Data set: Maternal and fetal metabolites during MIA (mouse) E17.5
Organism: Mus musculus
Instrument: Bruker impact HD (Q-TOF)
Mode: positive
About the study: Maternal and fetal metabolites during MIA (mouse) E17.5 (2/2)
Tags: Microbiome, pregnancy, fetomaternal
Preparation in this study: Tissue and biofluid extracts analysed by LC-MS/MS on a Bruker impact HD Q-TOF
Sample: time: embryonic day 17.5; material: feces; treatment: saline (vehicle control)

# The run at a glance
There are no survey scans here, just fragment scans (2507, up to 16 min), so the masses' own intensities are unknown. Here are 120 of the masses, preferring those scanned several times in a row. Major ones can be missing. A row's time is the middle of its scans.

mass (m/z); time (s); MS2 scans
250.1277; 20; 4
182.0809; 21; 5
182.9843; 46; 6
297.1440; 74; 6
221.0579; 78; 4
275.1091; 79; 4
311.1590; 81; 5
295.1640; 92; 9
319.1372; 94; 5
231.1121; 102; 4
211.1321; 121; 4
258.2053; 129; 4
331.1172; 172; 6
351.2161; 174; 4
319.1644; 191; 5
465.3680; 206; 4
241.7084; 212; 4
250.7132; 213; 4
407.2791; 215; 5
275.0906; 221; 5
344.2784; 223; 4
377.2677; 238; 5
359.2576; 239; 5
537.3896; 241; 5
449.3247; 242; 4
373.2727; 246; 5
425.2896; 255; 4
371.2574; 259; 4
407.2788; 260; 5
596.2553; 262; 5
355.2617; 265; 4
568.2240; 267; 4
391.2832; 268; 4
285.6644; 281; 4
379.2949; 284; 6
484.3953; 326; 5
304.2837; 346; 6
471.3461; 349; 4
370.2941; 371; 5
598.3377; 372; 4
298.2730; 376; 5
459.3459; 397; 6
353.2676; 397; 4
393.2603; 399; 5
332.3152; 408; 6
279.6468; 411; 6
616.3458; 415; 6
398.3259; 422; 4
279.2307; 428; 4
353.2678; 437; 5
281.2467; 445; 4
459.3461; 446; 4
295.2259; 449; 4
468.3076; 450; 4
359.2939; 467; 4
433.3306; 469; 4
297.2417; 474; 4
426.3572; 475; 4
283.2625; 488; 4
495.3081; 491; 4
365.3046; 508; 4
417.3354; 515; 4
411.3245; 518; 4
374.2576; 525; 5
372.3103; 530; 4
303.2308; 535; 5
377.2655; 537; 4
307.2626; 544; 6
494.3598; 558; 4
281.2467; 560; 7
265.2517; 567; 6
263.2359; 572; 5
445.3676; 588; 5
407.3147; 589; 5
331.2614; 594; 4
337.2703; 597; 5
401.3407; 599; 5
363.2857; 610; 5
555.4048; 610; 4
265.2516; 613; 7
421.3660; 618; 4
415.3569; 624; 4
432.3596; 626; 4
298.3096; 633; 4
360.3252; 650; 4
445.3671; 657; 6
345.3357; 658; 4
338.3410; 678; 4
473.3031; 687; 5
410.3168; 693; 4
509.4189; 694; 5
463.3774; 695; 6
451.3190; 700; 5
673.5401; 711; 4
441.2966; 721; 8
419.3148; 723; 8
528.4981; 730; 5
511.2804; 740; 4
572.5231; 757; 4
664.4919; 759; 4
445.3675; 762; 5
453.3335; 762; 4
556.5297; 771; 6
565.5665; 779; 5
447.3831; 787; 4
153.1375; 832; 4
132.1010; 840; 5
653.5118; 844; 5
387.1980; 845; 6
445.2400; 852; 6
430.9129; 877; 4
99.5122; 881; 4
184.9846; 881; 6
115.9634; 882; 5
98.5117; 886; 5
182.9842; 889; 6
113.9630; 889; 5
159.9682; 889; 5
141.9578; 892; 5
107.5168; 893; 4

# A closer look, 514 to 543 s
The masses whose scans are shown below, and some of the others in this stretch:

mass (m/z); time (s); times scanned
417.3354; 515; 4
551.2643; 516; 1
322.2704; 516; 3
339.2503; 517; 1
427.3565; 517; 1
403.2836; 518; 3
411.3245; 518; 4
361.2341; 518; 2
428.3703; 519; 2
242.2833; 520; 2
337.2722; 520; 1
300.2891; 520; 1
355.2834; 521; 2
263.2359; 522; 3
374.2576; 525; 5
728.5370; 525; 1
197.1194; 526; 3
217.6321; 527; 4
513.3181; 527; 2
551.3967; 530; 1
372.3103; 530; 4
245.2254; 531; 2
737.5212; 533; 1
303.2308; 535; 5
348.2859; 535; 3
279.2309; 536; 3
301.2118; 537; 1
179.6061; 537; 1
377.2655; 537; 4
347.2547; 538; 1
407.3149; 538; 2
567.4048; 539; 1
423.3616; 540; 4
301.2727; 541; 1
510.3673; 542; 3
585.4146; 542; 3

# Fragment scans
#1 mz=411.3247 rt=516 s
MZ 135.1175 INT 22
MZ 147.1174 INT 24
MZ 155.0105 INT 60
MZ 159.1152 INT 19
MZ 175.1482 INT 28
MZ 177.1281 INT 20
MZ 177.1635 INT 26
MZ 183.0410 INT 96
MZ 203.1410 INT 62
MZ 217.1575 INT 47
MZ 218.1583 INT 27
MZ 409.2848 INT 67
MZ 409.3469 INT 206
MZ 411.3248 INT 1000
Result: Ion formula probably C28H43O2+.

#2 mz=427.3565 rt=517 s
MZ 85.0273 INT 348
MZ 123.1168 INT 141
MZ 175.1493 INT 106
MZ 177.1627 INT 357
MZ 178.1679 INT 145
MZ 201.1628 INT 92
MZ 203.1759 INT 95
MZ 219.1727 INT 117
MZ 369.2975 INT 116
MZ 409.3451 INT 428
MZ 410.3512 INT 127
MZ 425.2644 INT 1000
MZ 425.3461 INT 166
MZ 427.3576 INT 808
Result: Ion formula probably C29H47O2+.

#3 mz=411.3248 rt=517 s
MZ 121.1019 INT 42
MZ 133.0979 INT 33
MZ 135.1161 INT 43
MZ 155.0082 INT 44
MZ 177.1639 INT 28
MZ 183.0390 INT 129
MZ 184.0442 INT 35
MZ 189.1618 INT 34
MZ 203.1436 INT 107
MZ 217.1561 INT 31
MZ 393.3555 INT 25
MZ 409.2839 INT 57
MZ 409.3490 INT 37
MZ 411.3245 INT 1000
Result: Ion formula probably C28H43O2+.

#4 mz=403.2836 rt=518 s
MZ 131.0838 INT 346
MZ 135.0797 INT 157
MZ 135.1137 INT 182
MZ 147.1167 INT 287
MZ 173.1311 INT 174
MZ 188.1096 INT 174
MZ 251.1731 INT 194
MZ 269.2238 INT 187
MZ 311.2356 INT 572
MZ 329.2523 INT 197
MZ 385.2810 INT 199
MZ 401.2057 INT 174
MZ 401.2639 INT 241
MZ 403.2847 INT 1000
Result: Composition C25H39O4+; not identified further. Much of the strong signal is not assigned to this ion.

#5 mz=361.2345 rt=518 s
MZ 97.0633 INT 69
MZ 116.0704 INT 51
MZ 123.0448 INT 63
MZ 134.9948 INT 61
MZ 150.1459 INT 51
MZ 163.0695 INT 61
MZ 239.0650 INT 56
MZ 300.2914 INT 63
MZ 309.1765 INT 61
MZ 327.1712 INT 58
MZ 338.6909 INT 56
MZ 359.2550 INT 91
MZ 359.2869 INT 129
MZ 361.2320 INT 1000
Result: Low-mass fragments fit 116.0704 C5H10NO2+. Formula: undetermined. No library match.

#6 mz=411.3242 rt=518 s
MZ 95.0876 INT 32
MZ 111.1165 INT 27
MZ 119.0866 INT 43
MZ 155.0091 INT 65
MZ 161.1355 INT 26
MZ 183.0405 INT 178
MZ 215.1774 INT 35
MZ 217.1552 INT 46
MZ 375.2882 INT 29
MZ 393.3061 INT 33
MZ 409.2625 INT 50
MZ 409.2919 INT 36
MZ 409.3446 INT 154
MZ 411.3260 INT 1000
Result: Ion formula probably C28H43O2+.

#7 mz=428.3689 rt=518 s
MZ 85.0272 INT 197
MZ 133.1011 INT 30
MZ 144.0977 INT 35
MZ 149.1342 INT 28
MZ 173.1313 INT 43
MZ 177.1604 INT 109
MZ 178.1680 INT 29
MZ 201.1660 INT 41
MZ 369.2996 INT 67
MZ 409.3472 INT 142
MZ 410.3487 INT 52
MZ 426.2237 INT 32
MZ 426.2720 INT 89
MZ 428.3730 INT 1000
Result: Low-mass fragments fit 173.1313 C13H17+, 133.1011 C10H13+. Formula: undetermined. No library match.

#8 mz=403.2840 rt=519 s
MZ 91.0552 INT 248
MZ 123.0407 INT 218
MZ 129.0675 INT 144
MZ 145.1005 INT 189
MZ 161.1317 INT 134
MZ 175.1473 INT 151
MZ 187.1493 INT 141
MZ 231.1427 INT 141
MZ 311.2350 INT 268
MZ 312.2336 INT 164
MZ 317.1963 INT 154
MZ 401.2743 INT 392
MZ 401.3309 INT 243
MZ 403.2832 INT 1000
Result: Ion formula probably C25H39O4+.

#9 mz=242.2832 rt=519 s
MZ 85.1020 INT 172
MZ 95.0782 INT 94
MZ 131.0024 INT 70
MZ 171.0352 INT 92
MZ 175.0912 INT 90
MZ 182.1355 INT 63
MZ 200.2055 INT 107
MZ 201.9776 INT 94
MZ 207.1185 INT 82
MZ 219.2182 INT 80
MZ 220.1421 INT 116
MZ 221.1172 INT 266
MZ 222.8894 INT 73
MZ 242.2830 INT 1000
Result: Ion formula probably C16H36N+. This scan alone may not settle the call.

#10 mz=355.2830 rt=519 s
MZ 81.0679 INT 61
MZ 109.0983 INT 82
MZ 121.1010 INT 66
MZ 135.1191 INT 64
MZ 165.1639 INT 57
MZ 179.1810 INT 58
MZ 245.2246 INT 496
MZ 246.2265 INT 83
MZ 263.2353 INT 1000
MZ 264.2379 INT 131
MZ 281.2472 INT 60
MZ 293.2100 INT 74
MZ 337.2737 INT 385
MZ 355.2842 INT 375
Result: [M+H]+ of C21H38O4. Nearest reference: MG 18:2; the fit is partial.
Peak assignments: 121.1010 = C9H13+; 165.1639 = C12H21+; 245.2246 = C18H29+; 263.2353 = C18H31O+; 281.2472 = C18H33O2+; 337.2737 = C21H37O3+; 355.2842 = C21H39O4+ precursor

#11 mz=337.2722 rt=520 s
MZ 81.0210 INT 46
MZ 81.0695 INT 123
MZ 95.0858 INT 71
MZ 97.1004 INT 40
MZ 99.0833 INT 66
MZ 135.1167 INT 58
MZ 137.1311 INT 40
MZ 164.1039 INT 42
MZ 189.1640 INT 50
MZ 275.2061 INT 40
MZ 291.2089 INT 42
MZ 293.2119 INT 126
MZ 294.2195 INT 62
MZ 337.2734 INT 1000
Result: Ion formula probably C21H37O3+.

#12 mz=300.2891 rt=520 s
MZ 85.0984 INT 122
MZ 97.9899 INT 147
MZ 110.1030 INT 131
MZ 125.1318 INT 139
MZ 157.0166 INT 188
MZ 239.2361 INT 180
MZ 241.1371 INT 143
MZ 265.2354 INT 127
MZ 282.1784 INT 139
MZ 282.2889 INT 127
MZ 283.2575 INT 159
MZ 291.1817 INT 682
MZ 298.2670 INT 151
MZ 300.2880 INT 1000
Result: Composition C18H38NO2+; not identified further. Much of the strong signal is not assigned to this ion.

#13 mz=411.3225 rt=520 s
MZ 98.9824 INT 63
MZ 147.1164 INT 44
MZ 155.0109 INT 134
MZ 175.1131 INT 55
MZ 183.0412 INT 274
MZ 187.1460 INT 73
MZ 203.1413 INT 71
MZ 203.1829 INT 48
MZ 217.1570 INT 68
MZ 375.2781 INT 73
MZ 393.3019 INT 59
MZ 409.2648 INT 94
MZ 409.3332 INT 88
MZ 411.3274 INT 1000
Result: Low-mass fragments fit 147.1164 C11H15+. Formula: undetermined. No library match.

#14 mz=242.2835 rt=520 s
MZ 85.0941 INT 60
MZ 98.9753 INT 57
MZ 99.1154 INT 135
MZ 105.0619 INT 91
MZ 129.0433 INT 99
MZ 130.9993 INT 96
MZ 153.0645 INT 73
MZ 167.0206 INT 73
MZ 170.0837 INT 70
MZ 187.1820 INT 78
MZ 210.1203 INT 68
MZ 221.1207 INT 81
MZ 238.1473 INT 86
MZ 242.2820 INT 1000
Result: Ion formula probably C16H36N+.

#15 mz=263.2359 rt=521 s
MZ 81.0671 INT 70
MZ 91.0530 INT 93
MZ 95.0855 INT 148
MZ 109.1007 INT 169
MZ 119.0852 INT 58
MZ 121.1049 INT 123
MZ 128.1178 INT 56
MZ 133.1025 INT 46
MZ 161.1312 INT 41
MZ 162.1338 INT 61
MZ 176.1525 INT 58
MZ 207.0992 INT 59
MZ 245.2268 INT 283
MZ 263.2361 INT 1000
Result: Composition C18H31O+; not identified further. May be an in-source fragment.

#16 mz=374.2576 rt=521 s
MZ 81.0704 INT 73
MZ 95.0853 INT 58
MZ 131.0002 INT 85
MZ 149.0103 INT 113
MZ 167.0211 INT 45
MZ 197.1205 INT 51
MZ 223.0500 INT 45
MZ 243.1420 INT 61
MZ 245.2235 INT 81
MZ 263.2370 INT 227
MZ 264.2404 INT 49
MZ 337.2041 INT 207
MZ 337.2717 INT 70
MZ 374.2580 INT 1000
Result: Low-mass fragments fit 95.0853 C7H11+. Formula: undetermined. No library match.

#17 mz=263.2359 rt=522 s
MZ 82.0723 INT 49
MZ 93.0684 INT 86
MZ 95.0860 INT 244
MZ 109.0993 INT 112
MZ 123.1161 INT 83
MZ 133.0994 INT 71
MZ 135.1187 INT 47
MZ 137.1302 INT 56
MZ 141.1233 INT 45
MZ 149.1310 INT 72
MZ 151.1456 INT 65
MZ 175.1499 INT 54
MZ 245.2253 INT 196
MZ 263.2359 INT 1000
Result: Composition C18H31O+; not identified further. This scan alone may not settle the call.

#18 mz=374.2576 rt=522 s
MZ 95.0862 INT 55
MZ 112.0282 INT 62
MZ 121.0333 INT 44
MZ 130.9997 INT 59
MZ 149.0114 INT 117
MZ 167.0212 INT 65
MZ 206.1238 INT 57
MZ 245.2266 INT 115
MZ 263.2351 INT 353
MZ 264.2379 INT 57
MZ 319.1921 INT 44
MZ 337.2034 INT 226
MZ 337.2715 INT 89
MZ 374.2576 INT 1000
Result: Formula: undetermined. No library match.

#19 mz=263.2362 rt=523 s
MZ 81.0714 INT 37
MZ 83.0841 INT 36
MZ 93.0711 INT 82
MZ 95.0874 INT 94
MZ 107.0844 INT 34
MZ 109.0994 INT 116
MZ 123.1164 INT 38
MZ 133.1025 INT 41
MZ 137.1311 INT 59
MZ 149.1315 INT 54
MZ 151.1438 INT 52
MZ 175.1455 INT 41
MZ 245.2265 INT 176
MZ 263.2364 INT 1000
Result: Composition C18H31O+; not identified further. This scan alone may not settle the call.

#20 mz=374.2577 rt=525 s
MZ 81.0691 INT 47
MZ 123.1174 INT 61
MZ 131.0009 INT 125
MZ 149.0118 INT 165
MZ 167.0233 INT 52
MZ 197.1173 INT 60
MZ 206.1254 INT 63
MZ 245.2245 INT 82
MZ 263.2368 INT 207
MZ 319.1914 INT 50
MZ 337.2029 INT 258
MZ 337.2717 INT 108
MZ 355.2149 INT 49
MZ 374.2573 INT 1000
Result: Low-mass fragments fit 81.0691 C6H9+. Formula: undetermined. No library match.

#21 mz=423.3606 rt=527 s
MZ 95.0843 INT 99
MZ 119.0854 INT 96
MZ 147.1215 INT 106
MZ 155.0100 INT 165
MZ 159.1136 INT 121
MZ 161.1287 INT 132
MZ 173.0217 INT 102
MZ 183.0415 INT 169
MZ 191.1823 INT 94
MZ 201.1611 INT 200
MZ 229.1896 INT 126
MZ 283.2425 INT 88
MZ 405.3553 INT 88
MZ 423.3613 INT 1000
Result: Low-mass fragments fit 119.0854 C9H11+. Formula: undetermined. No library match.

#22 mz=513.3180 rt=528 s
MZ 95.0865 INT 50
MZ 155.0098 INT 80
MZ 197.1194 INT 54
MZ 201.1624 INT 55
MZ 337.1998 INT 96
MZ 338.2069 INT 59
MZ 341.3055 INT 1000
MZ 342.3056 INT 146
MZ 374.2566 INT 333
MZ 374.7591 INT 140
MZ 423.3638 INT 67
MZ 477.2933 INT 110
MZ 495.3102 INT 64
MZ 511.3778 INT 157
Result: Composition C24H50O9P+; not identified further. This scan alone may not settle the call.

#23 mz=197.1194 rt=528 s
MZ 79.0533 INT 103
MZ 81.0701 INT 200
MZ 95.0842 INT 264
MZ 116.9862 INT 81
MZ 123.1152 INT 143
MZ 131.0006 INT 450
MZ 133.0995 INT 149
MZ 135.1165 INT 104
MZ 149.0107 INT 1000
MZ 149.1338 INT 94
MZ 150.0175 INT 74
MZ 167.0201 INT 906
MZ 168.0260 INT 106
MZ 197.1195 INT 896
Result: Low-mass fragments fit 81.0701 C6H9+. Formula: undetermined. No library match.

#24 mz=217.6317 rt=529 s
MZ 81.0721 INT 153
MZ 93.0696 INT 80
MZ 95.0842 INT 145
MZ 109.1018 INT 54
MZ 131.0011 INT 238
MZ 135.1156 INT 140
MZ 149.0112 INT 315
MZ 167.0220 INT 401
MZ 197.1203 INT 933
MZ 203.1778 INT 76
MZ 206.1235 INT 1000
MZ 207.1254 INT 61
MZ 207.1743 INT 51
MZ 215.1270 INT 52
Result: Formula: undetermined. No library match.

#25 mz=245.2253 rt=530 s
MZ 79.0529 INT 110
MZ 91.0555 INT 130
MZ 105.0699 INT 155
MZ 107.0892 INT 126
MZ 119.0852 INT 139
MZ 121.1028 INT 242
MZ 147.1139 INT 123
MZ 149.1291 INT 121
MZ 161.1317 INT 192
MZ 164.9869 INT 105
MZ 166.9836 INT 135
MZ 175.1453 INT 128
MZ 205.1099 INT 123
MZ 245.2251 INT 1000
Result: Composition C18H29+; not identified further.

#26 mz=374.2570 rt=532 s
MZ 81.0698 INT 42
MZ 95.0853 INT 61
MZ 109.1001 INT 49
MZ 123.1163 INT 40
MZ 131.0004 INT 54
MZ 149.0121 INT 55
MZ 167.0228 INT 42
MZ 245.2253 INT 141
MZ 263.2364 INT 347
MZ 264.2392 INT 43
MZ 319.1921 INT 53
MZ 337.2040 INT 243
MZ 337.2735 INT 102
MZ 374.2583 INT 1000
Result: Low-mass fragments fit 123.1163 C9H15+, 109.1001 C8H13+, 95.0853 C7H11+, 81.0698 C6H9+. Formula: undetermined. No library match.

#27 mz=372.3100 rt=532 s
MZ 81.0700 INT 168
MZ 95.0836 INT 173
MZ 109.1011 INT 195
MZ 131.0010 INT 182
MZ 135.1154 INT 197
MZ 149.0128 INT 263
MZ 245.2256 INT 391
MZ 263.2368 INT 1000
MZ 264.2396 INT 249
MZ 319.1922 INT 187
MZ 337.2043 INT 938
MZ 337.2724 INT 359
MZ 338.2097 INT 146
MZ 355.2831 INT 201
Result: Ion formula probably C21H42NO4+. Another ion of the same compound would help confirm this.
Peak assignments: 81.0700 = C6H9+; 109.1011 = C8H13+; 135.1154 = C10H15+; 245.2256 = C18H29+; 263.2368 = C18H31O+; 337.2724 = C21H37O3+; 355.2831 = C21H39O4+

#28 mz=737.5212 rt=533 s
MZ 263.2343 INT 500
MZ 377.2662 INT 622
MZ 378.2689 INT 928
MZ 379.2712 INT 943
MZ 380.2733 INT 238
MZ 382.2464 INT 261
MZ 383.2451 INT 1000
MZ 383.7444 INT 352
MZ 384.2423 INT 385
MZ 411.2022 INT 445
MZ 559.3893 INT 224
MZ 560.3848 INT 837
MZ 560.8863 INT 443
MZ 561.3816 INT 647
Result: Formula: undetermined. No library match.

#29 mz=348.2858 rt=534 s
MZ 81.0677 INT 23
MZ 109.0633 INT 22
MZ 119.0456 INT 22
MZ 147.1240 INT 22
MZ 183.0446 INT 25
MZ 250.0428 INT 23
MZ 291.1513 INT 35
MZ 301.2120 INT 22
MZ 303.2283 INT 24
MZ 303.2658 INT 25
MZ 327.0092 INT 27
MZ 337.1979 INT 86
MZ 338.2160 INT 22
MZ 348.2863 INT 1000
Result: Ion formula probably C20H39NNaO2+. Another ion of the same compound would help confirm this.

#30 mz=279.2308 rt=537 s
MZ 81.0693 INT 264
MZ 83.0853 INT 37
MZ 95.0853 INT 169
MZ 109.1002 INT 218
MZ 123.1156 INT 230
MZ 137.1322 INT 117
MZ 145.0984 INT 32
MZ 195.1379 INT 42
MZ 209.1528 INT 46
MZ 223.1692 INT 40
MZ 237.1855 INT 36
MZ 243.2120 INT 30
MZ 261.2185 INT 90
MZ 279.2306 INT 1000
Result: Probably FA 18:3, C18H30O2, as [M+H]+.
Peak assignments: 81.0693 = C6H9+; 83.0853 = C6H11+; 95.0853 = C7H11+; 109.1002 = C8H13+; 123.1156 = C9H15+; 137.1322 = C10H17+; 195.1379 = C12H19O2+; 209.1528 = C13H21O2+; 223.1692 = C14H23O2+; 279.2306 = C18H31O2+ precursor

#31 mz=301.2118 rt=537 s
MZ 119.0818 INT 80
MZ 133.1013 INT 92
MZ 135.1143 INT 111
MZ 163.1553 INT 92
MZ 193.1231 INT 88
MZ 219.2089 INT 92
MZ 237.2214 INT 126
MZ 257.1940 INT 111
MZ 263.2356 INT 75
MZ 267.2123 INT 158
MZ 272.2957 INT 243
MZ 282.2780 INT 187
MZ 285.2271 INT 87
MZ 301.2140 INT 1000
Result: Elutes with scan 30, and the two masses fit one molecule, C18H30O2, as [M+H]+ there and [M+Na]+ here. So this ion is probably C18H30NaO2+.

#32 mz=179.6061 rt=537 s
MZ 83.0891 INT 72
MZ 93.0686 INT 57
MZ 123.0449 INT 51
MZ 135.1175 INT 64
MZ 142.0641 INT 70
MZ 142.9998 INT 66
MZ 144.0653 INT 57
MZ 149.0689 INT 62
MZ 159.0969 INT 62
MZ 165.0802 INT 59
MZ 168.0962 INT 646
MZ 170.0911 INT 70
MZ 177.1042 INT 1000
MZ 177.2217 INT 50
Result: Formula: undetermined. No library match.

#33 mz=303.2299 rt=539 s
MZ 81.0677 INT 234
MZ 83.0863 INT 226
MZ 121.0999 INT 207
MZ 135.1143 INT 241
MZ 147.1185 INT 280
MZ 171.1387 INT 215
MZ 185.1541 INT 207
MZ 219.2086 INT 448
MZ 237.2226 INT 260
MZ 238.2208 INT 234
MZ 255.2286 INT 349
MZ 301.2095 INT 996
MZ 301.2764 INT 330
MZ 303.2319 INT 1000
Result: Composition C20H31O2+; not identified further. This scan alone may not settle the call. Much of the strong signal is not assigned to this ion.

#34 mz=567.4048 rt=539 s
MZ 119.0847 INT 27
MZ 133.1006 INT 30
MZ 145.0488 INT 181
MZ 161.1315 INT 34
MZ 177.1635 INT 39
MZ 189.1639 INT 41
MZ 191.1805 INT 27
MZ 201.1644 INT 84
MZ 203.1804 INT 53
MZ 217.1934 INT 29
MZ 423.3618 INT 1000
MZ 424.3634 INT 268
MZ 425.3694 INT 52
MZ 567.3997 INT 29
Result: Ion formula probably C36H55O5+. Class: Prenol lipids.
Peak assignments: 145.0488 = C6H9O4+; 189.1639 = C14H21+; 423.3618 = C30H47O+; 567.3997 = C36H55O5+ precursor
Possible structures for C36H56O6 [M+H-H2O]+ (probability): CC1=C(O)C(=O)CC(OC2CC(C)(C)CC3C4=CCC5C6(C)CCC(O)C(C)(CO)C6CCC5(C)C4(C)CCC23C)O1 14%; something else 86%

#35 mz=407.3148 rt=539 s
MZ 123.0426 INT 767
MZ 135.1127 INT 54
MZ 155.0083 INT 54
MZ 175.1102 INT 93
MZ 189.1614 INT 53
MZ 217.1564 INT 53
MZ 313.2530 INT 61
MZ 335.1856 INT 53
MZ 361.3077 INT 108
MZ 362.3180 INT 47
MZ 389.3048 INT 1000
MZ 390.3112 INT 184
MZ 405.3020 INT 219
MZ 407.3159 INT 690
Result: Precursor loses H2O to 389.3048, CH2O2 to 361.3077. Low-mass fragments fit 135.1127 C5H15N2O2+. Formula: undetermined. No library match.

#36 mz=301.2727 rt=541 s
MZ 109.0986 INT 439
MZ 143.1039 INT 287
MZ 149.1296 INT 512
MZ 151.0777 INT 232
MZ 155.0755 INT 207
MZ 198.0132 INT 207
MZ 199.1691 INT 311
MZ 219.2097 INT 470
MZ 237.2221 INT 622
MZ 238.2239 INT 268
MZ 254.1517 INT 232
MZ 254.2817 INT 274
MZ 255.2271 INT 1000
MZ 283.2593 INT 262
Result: Ion formula probably C18H37O3+. Much of the strong signal is not assigned to this ion.

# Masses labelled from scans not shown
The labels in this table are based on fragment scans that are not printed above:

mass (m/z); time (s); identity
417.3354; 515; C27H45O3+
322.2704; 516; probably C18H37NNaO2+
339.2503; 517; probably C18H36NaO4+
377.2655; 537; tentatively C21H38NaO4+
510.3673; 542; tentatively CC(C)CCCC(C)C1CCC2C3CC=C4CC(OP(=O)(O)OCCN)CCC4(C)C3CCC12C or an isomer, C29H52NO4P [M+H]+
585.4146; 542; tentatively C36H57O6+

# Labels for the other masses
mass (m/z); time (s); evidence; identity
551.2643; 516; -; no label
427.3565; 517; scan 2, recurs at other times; tentatively C29H47O2+ (perhaps background, or a peak's tail)
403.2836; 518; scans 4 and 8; probably C25H39O4+ (the spectrum may be mixed)
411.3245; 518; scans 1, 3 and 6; tentatively C28H43O2+
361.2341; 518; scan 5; no label
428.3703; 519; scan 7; no label
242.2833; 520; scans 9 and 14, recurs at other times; tentatively C16H36N+ (perhaps background, or a peak's tail)
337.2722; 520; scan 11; tentatively C21H37O3+
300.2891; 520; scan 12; probably C18H38NO2+ (the spectrum may be mixed)
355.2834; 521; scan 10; tentatively MG 18:2 or an isomer, C21H38O4 [M+H]+
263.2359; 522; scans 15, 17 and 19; probably C18H31O+
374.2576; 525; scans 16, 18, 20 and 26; no label
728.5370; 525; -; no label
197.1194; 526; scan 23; no label
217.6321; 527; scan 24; no label
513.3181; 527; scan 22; probably C24H50O9P+
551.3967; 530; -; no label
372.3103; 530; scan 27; tentatively C21H42NO4+
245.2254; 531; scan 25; probably C18H29+
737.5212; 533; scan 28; no label
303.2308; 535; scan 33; probably C20H31O2+ (the spectrum may be mixed)
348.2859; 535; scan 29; tentatively C20H39NNaO2+
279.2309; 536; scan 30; likely FA 18:3, C18H30O2 [M+H]+
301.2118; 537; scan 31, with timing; probably [M+Na]+ of the molecule that gives 279.2309 (likely FA 18:3)
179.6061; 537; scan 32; no label
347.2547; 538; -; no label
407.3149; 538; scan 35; no label
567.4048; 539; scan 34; tentatively C36H55O5+
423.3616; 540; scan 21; no label
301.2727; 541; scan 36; tentatively C18H37O3+ (the spectrum may be mixed)

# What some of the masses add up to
- At 536 s, 2 masses probably come from one molecule, likely FA 18:3 (C18H30O2): 279.2309 [M+H]+ and 301.2118 [M+Na]+.